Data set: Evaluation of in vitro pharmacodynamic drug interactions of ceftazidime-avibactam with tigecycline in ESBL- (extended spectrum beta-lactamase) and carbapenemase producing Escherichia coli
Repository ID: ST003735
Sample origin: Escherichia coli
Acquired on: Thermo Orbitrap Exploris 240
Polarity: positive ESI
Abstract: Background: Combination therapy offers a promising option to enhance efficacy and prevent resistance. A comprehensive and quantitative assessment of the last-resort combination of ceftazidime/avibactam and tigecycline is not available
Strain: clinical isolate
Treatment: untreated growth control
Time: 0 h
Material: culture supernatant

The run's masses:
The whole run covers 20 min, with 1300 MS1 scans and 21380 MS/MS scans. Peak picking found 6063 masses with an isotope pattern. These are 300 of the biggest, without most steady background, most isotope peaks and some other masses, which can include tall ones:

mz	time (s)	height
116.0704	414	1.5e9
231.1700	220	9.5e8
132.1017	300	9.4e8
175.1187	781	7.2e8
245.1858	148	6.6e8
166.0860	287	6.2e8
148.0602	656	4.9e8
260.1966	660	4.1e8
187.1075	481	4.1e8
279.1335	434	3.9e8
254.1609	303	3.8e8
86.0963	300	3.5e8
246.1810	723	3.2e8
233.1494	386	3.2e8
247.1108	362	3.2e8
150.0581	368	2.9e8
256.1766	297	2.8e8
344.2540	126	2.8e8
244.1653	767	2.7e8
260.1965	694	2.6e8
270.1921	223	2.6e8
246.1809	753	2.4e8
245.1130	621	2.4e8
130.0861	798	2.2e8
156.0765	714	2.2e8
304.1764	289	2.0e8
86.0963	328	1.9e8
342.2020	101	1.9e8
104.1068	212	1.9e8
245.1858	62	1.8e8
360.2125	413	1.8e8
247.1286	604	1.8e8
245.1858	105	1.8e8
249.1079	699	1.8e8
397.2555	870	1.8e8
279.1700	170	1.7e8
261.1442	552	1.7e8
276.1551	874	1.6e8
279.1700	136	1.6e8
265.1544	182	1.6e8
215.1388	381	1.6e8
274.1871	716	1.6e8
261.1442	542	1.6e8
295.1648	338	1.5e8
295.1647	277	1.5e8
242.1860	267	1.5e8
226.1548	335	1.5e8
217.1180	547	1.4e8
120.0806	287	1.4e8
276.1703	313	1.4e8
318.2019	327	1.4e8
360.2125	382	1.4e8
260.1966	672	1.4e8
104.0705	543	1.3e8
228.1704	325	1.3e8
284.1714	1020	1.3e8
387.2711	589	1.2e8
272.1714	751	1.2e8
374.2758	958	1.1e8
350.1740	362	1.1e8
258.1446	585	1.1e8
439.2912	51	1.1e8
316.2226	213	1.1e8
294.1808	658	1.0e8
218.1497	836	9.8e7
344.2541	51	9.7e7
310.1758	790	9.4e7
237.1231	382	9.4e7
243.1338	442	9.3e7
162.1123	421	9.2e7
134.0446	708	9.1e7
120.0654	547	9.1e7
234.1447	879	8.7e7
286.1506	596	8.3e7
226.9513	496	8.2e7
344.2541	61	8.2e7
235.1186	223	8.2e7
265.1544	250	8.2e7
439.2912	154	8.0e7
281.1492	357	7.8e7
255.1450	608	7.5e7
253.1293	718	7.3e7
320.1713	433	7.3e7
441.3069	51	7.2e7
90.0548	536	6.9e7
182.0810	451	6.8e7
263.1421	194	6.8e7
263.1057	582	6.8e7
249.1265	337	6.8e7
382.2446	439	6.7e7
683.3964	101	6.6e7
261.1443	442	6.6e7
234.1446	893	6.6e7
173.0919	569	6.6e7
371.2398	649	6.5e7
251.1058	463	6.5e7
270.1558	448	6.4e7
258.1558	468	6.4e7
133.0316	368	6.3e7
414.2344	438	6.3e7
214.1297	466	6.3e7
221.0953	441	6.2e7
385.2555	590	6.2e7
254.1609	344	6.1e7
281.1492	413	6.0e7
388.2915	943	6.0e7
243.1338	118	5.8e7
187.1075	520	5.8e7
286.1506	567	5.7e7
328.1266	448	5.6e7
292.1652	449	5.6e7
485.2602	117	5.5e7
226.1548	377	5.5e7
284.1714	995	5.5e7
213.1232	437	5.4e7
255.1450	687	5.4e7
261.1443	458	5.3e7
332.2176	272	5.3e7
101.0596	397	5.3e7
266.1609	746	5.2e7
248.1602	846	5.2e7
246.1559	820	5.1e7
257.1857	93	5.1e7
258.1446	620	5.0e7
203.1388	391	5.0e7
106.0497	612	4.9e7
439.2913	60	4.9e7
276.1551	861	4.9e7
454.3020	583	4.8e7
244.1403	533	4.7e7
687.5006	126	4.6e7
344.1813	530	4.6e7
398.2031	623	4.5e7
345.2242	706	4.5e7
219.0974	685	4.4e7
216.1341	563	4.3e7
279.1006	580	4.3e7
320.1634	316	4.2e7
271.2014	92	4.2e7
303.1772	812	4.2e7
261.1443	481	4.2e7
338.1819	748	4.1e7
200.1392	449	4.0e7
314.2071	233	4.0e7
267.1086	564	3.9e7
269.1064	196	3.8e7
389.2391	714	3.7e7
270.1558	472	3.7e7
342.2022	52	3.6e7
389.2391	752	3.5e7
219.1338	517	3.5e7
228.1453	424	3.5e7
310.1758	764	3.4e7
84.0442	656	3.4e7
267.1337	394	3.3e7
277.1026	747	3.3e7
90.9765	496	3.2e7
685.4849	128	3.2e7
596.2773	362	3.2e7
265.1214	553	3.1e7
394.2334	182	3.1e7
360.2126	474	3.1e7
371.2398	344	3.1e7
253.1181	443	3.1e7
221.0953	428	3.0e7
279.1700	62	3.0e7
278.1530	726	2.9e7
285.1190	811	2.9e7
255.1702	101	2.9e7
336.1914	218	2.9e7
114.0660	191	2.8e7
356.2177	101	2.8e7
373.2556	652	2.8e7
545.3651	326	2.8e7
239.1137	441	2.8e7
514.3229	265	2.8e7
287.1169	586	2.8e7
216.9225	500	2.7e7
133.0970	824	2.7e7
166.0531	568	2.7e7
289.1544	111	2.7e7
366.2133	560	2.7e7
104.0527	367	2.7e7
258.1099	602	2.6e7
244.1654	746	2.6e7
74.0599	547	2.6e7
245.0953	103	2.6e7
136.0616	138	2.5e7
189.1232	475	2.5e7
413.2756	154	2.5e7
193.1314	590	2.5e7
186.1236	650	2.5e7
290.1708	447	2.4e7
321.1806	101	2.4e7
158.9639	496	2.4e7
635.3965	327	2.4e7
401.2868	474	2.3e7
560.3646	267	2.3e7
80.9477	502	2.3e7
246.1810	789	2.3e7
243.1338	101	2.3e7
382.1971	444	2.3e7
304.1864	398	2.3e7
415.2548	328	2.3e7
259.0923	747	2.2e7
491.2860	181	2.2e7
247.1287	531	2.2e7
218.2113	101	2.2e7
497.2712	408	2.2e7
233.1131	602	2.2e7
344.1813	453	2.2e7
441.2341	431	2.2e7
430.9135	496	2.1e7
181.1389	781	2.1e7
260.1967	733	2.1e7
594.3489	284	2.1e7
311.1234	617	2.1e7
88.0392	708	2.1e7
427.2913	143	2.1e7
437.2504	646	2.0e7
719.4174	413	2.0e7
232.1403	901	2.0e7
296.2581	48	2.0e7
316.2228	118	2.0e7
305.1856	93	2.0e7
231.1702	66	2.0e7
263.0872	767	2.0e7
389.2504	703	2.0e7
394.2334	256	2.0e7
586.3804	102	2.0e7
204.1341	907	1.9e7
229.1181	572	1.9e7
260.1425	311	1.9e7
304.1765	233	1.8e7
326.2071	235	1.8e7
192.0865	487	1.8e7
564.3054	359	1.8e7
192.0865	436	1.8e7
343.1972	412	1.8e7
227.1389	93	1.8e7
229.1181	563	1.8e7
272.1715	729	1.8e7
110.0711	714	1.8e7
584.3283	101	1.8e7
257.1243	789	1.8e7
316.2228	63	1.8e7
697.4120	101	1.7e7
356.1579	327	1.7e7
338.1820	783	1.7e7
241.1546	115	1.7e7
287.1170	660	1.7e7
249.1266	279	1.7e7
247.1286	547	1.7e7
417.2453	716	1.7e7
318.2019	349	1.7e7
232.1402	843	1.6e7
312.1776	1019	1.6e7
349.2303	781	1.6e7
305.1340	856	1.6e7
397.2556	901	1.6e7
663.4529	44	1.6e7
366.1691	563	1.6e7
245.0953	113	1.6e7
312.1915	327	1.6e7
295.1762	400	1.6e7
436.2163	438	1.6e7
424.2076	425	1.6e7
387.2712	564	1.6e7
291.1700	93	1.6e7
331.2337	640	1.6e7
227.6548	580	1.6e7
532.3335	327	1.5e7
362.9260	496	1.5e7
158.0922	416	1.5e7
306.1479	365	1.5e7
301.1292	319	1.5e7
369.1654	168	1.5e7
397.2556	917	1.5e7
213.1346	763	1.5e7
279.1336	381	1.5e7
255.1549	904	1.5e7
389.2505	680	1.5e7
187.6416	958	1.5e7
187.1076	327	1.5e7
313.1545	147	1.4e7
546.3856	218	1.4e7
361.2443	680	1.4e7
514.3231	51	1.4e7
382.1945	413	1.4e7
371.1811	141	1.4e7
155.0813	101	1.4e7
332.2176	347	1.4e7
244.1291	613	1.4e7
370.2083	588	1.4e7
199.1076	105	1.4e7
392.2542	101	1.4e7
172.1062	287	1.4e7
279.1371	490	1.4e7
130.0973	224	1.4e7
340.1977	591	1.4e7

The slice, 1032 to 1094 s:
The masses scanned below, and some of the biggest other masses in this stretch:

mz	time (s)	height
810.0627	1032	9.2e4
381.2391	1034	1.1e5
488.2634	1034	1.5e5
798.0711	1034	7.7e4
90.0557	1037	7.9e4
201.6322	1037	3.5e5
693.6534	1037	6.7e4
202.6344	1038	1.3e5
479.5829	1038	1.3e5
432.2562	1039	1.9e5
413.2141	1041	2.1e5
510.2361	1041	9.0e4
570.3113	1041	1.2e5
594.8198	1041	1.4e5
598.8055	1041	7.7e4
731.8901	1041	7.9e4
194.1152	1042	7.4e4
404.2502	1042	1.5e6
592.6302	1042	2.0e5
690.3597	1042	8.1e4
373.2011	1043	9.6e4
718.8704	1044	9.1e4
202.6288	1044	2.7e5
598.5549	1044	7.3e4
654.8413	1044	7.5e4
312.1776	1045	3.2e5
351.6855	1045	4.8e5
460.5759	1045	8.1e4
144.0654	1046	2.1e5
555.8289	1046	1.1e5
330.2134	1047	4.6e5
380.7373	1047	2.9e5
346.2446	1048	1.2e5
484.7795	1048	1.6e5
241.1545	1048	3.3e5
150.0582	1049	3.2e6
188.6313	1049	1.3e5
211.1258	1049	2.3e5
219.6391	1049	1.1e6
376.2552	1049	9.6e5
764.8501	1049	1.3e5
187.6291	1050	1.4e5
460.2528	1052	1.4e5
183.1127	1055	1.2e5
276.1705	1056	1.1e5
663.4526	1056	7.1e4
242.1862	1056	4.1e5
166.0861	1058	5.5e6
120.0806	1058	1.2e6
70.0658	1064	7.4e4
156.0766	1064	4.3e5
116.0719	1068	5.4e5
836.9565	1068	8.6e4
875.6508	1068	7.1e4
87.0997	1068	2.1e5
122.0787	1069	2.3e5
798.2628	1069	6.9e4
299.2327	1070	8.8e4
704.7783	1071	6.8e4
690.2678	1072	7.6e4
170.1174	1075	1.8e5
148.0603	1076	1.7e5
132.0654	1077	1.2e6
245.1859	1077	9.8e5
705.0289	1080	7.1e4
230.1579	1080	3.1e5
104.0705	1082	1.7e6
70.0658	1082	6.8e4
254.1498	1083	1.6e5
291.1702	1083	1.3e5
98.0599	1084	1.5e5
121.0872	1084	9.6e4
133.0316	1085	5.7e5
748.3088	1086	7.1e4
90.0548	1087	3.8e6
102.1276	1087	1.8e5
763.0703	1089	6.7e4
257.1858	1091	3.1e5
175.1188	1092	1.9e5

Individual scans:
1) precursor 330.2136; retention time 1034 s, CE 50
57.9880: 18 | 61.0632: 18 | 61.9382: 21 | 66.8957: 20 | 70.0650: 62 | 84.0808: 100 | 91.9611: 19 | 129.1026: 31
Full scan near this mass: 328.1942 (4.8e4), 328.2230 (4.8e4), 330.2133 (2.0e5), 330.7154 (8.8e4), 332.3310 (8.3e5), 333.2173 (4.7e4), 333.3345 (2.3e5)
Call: Likely formula C14H27N5O4 ([M+H]+, ion C14H28N5O4+).
Assigned peaks: 70.0650 C4H8N+; 84.0808 C5H10N+; 129.1026 C6H13N2O+

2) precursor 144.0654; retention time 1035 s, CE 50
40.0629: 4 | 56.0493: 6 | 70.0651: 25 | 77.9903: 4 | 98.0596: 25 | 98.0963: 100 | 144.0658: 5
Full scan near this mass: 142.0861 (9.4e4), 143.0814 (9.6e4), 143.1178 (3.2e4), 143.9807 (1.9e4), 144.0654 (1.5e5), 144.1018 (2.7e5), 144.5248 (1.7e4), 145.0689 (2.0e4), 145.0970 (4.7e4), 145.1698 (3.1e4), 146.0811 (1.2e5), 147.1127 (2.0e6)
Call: Likely formula C6H9NO3 ([M+H]+, ion C6H10NO3+). Much of the strong signal is not assigned to this ion. The spectrum may be mixed.

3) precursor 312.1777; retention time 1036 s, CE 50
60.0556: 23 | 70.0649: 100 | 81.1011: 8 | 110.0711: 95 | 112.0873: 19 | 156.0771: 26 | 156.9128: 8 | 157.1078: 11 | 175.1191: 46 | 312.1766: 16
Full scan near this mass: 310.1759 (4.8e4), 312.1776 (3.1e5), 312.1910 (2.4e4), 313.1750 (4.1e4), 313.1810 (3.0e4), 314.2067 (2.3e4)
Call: [M+H]+ of C12H21N7O3; a weak lead is arginylhistidine, N=C(N)NCCCC(N)C(=O)NC(Cc1cnc[nH]1)C(=O)O or something close to it.
Possible structures for C12H21N7O3 [M+H]+ (probability): arginylhistidine, N=C(N)NCCCC(N)C(=O)NC(Cc1cnc[nH]1)C(=O)O (0.32); histidylarginine, NC(N)=NCCCC(NC(=O)C(N)Cc1cnc[nH]1)C(=O)O (0.05); not listed (0.63)
Assigned peaks: 70.0649 C4H8N+; 110.0711 C5H8N3+; 112.0873 C5H10N3+; 156.0771 C6H10N3O2+; 157.1078 C6H13N4O+; 175.1191 C6H15N4O2+; 312.1766 C12H22N7O3+ precursor

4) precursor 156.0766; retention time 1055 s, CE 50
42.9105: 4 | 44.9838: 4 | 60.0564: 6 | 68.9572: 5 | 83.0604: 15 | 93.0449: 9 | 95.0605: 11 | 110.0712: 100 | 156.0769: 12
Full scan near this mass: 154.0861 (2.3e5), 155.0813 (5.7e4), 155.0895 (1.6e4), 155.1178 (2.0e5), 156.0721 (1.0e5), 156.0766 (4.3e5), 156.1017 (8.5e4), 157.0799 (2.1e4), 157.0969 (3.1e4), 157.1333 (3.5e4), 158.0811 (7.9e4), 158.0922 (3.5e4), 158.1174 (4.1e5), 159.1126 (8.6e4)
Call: The ion is C6H10N3O2+. Possibly formed in the source.
Assigned peaks: 83.0604 C4H7N2+; 93.0449 C5H5N2+; 95.0605 C5H7N2+; 110.0712 C5H8N3+; 156.0769 C6H10N3O2+ precursor

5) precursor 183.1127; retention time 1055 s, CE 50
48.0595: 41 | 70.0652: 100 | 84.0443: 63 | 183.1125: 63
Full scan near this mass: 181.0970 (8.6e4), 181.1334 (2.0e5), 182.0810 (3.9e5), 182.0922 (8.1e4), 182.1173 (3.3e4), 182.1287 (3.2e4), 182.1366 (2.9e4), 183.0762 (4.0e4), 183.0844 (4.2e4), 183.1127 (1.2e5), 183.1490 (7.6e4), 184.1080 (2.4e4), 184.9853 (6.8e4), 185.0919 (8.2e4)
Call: Likely formula C9H14N2O2 ([M+H]+, ion C9H15N2O2+).
Assigned peaks: 70.0652 C4H8N+; 84.0443 C4H6NO+; 183.1125 C9H15N2O2+ precursor

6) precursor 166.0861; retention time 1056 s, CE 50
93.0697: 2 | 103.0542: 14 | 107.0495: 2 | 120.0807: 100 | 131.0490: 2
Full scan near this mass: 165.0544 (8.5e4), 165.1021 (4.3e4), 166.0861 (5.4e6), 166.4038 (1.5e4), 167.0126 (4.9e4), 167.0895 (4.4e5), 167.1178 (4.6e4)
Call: [M+H]+ of Phenylalanine (C9H11NO2); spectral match. NC(Cc1ccccc1)C(=O)O. Compound class: Organic acids and derivatives > Carboxylic acids and derivatives.
Assigned peaks: 93.0697 C7H9+; 103.0542 C8H7+; 107.0495 C7H7O+; 120.0807 C8H10N+; 131.0490 C9H7O+

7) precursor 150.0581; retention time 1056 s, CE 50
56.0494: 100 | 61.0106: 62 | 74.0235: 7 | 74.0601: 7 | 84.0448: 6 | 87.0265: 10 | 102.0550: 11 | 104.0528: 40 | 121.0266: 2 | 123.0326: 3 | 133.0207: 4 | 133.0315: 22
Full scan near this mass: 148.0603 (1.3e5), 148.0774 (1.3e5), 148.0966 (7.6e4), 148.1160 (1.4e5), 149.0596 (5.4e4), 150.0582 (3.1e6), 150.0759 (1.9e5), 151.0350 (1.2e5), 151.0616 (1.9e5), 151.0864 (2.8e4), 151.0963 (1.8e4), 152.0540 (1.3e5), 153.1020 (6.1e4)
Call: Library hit: Methionine; C5H11NO2S; [M+H]+; CSCCC(N)C(=O)O. (Organic acids and derivatives / Carboxylic acids and derivatives).
Assigned peaks: 56.0494 C3H6N+; 61.0106 C2H5S+; 74.0235 C2H4NO2+; 74.0601 C3H8NO+; 84.0448 C4H6NO+; 87.0265 C4H7S+; 102.0550 C4H8NO2+; 104.0528 C4H10NS+; 133.0315 C5H9O2S+

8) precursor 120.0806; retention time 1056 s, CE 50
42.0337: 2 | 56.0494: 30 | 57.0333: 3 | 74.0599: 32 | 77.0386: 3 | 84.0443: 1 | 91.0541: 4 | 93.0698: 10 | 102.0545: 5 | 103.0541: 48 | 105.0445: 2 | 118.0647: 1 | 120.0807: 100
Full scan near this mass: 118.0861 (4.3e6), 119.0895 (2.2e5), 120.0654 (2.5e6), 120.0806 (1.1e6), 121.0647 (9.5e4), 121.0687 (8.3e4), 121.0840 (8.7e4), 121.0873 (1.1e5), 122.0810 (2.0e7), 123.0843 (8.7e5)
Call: The ion is C8H10N+. Possibly formed in the source.
Assigned peaks: 42.0337 C2H4N+; 56.0494 C3H6N+; 77.0386 C6H5+; 91.0541 C7H7+; 93.0698 C7H9+; 103.0541 C8H7+; 120.0807 C8H10N+ precursor

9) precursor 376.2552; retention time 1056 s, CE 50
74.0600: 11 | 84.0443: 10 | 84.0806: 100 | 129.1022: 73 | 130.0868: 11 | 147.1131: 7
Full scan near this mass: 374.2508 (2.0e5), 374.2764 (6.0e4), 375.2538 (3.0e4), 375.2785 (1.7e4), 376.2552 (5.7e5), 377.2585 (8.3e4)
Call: Likely formula C16H33N5O5 ([M+H]+, ion C16H34N5O5+). Class: Polypeptides.
Possible structures for C16H33N5O5 [M+H]+ (probability): lysylthreonyllysine, CC(O)C(NC(=O)C(N)CCCCN)C(=O)NC(CCCCN)C(=O)O (0.21); threonyllysyllysine, CC(O)C(N)C(=O)NC(CCCCN)C(=O)NC(CCCCN)C(=O)O (0.06); not listed (0.73)
Assigned peaks: 74.0600 C3H8NO+; 84.0443 C4H6NO+; 84.0806 C5H10N+; 129.1022 C6H13N2O+; 130.0868 C6H12NO2+; 147.1131 C6H15N2O2+

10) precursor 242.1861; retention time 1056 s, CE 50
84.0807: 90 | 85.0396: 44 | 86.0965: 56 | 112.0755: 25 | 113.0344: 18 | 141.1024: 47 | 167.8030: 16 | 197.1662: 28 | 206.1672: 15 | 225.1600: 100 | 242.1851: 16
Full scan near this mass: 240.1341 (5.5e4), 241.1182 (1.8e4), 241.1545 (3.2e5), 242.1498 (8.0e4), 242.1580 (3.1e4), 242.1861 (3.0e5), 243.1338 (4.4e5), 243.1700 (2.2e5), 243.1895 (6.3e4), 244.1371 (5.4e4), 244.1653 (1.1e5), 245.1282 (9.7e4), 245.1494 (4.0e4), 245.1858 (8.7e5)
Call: Likely formula C12H23N3O2 ([M+H]+, ion C12H24N3O2+).
Possible structures for C12H23N3O2 [M+H]+ (probability): 3-(4-aminobutyl)-6-(2-methylpropyl)piperazine-2,5-dione, CC(C)CC1NC(=O)C(CCCCN)NC1=O (0.29); 3-(4-aminobutyl)-6-[(2S)-butan-2-yl]piperazine-2,5-dione, CCC(C)C1NC(=O)C(CCCCN)NC1=O (in silico) (0.10); not listed (0.61)
Assigned peaks: 84.0807 C5H10N+; 85.0396 C3H5N2O+; 86.0965 C5H12N+; 112.0755 C6H10NO+; 113.0344 C4H5N2O2+; 141.1024 C7H13N2O+; 225.1600 C12H21N2O2+; 242.1851 C12H24N3O2+ precursor

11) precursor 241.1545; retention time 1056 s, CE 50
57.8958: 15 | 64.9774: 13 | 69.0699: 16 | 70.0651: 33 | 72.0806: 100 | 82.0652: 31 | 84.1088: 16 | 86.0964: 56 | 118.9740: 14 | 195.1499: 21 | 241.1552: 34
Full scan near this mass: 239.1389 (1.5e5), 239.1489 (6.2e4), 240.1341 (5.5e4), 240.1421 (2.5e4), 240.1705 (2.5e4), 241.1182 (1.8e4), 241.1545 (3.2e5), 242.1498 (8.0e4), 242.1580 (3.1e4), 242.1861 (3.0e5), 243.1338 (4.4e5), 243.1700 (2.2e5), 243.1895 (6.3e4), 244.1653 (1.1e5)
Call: The ion is C12H21N2O3+.
Assigned peaks: 69.0699 C5H9+; 70.0651 C4H8N+; 72.0806 C4H10N+; 82.0652 C5H8N+; 86.0964 C5H12N+; 195.1499 C11H19N2O+; 241.1552 C12H21N2O3+ precursor

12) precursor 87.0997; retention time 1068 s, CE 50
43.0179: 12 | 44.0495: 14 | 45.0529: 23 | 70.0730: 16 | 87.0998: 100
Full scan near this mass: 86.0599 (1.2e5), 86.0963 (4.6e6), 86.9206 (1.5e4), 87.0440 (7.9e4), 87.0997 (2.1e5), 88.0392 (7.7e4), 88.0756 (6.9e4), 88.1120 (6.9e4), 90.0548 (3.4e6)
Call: The ion is C5H12N+. What was isolated is the M+1 isotope of that ion.

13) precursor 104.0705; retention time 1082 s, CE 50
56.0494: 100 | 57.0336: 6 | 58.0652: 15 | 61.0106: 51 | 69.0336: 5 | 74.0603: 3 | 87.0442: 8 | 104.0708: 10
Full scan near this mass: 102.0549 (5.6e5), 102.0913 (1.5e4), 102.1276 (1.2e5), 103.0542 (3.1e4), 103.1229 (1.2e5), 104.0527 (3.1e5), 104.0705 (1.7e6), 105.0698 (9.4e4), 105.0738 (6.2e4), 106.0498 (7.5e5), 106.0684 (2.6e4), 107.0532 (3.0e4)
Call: Likely formula C4H9NO2 ([M+H]+, ion C4H10NO2+).
Possible structures for C4H9NO2 [M+H]+ (probability): (3-aminooxetan-3-yl)methanol, NC1(CO)COC1 (0.11); not listed (0.89)
Assigned peaks: 56.0494 C3H6N+; 57.0336 C3H5O+; 58.0652 C3H8N+; 69.0336 C4H5O+; 87.0442 C4H7O2+; 104.0708 C4H10NO2+ precursor

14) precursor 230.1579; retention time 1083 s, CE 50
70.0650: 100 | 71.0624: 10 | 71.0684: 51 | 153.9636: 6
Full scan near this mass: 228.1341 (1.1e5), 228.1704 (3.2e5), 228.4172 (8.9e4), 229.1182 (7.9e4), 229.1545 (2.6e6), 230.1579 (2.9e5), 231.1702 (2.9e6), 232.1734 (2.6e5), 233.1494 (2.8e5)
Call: Likely formula C11H20N2O3 ([M+H]+, ion C11H21N2O3+). What was isolated is the M+1 isotope of that ion.

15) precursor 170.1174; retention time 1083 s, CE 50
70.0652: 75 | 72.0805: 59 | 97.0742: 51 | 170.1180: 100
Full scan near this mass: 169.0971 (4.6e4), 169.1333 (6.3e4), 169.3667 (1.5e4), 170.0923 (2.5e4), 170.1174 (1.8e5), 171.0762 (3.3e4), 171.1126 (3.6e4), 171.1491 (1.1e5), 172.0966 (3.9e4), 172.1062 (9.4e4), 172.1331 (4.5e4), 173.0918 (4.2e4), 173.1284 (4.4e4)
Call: Likely formula C9H15NO2 ([M+H]+, ion C9H16NO2+).
Assigned peaks: 70.0652 C4H8N+; 72.0805 C4H10N+; 170.1180 C9H16NO2+ precursor

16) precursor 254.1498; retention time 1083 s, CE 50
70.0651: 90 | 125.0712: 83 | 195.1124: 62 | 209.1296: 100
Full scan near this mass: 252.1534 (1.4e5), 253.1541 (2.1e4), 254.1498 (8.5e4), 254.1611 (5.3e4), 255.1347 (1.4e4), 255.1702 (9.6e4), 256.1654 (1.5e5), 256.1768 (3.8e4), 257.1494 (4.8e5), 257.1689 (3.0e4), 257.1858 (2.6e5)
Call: Ion formula probably C12H20N3O3+.
Assigned peaks: 70.0651 C4H8N+; 125.0712 C6H9N2O+; 195.1124 C10H15N2O2+

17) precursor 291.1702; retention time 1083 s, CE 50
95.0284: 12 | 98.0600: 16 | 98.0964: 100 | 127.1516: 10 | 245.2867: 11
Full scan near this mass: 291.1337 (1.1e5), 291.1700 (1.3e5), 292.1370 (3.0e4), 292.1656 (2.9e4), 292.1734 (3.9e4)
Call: Likely formula C16H22N2O3 ([M+H]+, ion C16H23N2O3+).
Possible structures for C16H22N2O3 [M+H]+ (probability): ethyl piperidinoacetylaminobenzoate, CCOC(=O)c1ccc(NC(=O)CN2CCCCC2)cc1 (0.34); methyl 4-(3-piperidin-1-ylpropanoylamino)benzoate, COC(=O)c1ccc(NC(=O)CCN2CCCCC2)cc1 (0.03); not listed (0.63)
Assigned peaks: 98.0600 C5H8NO+; 98.0964 C6H12N+

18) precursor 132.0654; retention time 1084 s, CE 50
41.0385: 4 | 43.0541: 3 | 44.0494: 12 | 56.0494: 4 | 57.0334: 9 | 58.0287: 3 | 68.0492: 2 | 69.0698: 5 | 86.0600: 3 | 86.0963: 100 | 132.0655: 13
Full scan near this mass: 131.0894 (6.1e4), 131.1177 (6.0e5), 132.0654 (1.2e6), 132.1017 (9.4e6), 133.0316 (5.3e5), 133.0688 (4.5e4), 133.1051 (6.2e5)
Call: The ion is C5H10NO3+. Much of the strong signal is not assigned to this ion. The spectrum may be mixed.

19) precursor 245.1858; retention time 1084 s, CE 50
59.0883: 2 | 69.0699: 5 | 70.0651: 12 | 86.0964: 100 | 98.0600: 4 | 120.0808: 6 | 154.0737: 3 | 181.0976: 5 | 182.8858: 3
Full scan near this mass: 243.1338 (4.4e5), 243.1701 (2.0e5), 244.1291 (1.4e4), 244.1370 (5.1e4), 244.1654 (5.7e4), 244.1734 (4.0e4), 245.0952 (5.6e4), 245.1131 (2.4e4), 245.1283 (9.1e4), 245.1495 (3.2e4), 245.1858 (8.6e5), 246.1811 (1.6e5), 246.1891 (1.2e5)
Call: [M+H]+ of C12H24N2O3; a weak lead is H-Leu-Ile-OH, CCC(C)C(NC(=O)C(N)CC(C)C)C(=O)O or something close to it. Class: Carboxylic acids and derivatives.
Assigned peaks: 69.0699 C5H9+; 70.0651 C4H8N+; 86.0964 C5H12N+; 120.0808 C8H10N+

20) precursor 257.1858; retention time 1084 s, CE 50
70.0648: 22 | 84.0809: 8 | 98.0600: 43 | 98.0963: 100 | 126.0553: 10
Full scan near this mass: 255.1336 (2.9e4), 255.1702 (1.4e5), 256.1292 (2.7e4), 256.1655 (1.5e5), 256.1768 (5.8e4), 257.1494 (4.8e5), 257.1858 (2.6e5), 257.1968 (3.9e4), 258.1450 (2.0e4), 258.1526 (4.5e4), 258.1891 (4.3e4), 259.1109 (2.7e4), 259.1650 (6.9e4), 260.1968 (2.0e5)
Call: Ion formula probably C13H25N2O3+. The spectrum may be mixed.
Assigned peaks: 70.0648 C4H8N+; 84.0809 C5H10N+; 98.0600 C5H8NO+; 98.0963 C6H12N+; 126.0553 C6H8NO2+

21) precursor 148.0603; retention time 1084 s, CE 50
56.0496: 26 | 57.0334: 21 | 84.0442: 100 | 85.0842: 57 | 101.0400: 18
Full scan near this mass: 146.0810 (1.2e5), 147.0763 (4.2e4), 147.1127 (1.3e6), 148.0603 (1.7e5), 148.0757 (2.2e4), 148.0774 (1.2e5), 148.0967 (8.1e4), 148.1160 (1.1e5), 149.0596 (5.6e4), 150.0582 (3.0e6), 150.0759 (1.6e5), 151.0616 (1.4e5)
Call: Likely formula C5H9NO4 ([M+H]+, ion C5H10NO4+). The spectrum may be mixed.
Possible structures for C5H9NO4 [M+H]+ (probability): glutamic acid, NC(CCC(=O)O)C(=O)O (0.43); 4-Hydroxyglutamate semialdehyde, NC(CC(O)C=O)C(=O)O (0.05); 2-amino-3-(3-hydroxyoxiran-2-yl)propanoic acid, NC(CC1OC1O)C(=O)O (0.04); 2-Oxo-4-hydroxy-5-aminovalerate, NCC(O)CC(=O)C(=O)O (0.03); not listed (0.45)
Assigned peaks: 56.0496 C3H6N+; 57.0334 C3H5O+; 84.0442 C4H6NO+

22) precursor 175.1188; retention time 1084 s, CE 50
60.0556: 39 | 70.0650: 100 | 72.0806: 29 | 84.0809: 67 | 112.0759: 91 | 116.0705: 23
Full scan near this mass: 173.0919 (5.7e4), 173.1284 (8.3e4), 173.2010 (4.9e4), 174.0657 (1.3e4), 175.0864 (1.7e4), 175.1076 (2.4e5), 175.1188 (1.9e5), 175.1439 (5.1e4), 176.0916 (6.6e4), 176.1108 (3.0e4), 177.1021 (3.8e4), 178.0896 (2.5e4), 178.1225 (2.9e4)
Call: Likely Arginine, NC(N)=NCCCC(N)C(=O)O (C6H14N4O2, [M+H]+). Class: Carboxylic acids and derivatives. The spectrum may be mixed.
Possible structures for C6H14N4O2 [M+H]+ (probability): Arginine, NC(N)=NCCCC(N)C(=O)O (0.79); not listed (0.21)
Assigned peaks: 70.0650 C4H8N+; 72.0806 C4H10N+; 84.0809 C5H10N+; 116.0705 C5H10NO2+ from *CCCC(N)C(=O)O

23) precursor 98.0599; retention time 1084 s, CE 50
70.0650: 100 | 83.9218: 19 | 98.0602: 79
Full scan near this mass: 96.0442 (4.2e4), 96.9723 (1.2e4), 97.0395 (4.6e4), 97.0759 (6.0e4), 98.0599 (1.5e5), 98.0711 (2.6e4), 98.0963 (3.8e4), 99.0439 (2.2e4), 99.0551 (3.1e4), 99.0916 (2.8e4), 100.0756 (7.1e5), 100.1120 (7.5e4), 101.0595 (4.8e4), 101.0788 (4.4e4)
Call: Tentatively Proline, O=C(O)C1CCCN1 (C5H9NO2, [M+H-H2O]+). This scan alone may not settle the call.
Possible structures for C5H9NO2 [M+H-H2O]+ (probability): Proline, O=C(O)C1CCCN1 (0.53); not listed (0.47)
Assigned peaks: 70.0650 C4H8N+; 98.0602 C5H8NO+ precursor

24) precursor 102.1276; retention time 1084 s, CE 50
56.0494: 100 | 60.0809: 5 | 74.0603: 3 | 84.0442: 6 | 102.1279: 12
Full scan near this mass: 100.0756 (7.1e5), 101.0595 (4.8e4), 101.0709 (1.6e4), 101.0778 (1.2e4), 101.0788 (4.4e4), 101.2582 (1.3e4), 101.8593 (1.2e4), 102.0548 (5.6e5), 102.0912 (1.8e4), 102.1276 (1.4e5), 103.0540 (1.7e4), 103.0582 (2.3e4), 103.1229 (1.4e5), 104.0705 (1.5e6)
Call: The ion is C6H16N+. The spectrum may be mixed.

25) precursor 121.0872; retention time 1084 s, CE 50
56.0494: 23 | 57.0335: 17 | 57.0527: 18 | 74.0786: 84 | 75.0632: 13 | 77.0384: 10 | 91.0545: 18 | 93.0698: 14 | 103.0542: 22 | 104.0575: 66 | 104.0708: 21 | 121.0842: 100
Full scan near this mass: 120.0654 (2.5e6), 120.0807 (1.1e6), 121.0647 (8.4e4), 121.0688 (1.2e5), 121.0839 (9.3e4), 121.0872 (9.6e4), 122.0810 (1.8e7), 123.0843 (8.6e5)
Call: Low-mass fragments fit 93.0698 C7H9+, 91.0545 C7H7+, 77.0384 C6H5+, 56.0494 C3H6N+. The spectrum may be mixed.

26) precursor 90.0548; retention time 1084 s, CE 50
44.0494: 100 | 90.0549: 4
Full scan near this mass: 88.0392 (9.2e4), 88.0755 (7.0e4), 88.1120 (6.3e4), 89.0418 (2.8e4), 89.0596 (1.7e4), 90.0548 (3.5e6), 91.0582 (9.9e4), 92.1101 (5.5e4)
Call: Tentatively Alanine, CC(N)C(=O)O (C3H7NO2, [M+H]+). Class: Carboxylic acids and derivatives.
Possible structures for C3H7NO2 [M+H]+ (probability): Alanine, CC(N)C(=O)O (0.51); Sarcosine, CNCC(=O)O (0.13); not listed (0.36)
Assigned peaks: 44.0494 C2H6N+; 90.0549 C3H8NO2+ precursor

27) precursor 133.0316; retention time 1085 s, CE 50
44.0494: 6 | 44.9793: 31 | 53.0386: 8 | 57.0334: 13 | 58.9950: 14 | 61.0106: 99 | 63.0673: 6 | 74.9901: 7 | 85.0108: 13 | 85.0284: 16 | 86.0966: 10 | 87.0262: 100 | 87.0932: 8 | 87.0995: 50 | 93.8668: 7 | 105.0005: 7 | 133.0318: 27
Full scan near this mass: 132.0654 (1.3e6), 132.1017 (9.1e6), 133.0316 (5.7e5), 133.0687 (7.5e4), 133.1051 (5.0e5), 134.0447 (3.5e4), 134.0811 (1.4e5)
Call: Likely formula C5H8O2S ([M+H]+, ion C5H9O2S+). The spectrum may be mixed.
Possible structures for C5H8O2S [M+H]+ (probability): 3-methylsulfanyloxolan-2-one, CSC1CCOC1=O (0.19); not listed (0.81)
Assigned peaks: 44.9793 CHS+; 53.0386 C4H5+; 57.0334 C3H5O+; 58.9950 C2H3S+; 61.0106 C2H5S+; 74.9901 C2H3OS+; 85.0108 C4H5S+; 85.0284 C4H5O2+; 87.0262 C4H7S+; 105.0005 C3H5O2S+; 133.0318 C5H9O2S+ precursor

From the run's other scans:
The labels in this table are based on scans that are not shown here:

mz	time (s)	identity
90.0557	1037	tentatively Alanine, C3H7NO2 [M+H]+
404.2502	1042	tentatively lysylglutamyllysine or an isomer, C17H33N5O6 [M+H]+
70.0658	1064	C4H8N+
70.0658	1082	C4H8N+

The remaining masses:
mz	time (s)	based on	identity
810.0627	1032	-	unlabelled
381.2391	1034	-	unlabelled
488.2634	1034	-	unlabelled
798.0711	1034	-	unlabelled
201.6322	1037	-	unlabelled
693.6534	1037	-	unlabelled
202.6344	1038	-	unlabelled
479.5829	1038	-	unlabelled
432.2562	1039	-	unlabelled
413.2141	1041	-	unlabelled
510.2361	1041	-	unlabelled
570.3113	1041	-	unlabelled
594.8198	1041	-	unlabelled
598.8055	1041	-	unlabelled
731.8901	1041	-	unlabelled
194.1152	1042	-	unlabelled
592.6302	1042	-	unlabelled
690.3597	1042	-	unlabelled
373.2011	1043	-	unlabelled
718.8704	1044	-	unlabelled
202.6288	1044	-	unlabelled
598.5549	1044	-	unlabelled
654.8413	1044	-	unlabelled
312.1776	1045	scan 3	tentatively arginylhistidine or an isomer, C12H21N7O3 [M+H]+
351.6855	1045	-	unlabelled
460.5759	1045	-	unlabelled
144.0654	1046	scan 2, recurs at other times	probably C6H9NO3 [M+H]+ (the spectrum may be mixed) (perhaps background, or a peak's tail)
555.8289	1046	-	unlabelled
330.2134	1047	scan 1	probably C14H27N5O4 [M+H]+
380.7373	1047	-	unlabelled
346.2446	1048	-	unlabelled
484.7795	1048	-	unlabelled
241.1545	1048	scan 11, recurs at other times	C12H21N2O3+ (perhaps background, or a peak's tail)
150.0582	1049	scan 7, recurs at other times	putatively Methionine, C5H11NO2S [M+H]+ (perhaps background, or a peak's tail)
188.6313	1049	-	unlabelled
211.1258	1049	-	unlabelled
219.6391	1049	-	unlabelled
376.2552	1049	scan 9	probably C16H33N5O5 [M+H]+
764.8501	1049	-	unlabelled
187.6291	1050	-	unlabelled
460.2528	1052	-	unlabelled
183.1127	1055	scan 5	probably C9H14N2O2 [M+H]+
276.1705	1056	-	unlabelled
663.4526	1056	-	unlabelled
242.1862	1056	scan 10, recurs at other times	probably C12H23N3O2 [M+H]+ (perhaps background, or a peak's tail)
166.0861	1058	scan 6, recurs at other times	putatively Phenylalanine, C9H11NO2 [M+H]+ (perhaps background, or a peak's tail)
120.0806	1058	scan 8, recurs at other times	C8H10N+ (perhaps background, or a peak's tail)
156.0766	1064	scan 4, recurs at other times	C6H10N3O2+ (perhaps background, or a peak's tail)
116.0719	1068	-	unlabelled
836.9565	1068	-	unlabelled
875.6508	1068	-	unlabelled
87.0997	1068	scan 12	perhaps an isotope peak of C5H12N+
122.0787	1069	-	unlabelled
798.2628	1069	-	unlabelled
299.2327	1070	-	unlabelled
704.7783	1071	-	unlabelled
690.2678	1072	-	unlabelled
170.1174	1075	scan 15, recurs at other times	probably C9H15NO2 [M+H]+ (perhaps background, or a peak's tail)
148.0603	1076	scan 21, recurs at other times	probably C5H9NO4 [M+H]+ (the spectrum may be mixed) (perhaps background, or a peak's tail)
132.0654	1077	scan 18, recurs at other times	probably C5H10NO3+ (the spectrum may be mixed) (perhaps background, or a peak's tail)
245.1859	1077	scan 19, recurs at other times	tentatively H-Leu-Ile-OH or an isomer, C12H24N2O3 [M+H]+ (perhaps background, or a peak's tail)
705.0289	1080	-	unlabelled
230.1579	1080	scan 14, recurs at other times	perhaps an isotope peak of C11H21N2O3+ (perhaps background, or a peak's tail)
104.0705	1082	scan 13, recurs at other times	probably C4H9NO2 [M+H]+ (perhaps background, or a peak's tail)
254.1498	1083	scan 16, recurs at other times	tentatively C12H20N3O3+ (perhaps background, or a peak's tail)
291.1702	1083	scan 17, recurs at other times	probably C16H22N2O3 [M+H]+ (perhaps background, or a peak's tail)
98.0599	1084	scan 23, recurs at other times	tentatively Proline, C5H9NO2 [M+H-H2O]+ (perhaps background, or a peak's tail)
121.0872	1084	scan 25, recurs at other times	unlabelled (perhaps background, or a peak's tail)
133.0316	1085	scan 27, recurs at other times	probably C5H8O2S [M+H]+ (the spectrum may be mixed) (perhaps background, or a peak's tail)
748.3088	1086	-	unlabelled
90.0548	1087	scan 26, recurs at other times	tentatively Alanine, C3H7NO2 [M+H]+ (perhaps background, or a peak's tail)
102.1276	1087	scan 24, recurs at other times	probably C6H16N+ (the spectrum may be mixed) (perhaps background, or a peak's tail)
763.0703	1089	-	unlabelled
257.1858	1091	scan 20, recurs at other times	tentatively C13H25N2O3+ (the spectrum may be mixed) (perhaps background, or a peak's tail)
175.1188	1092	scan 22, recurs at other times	likely Arginine, C6H14N4O2 [M+H]+ (the spectrum may be mixed) (perhaps background, or a peak's tail)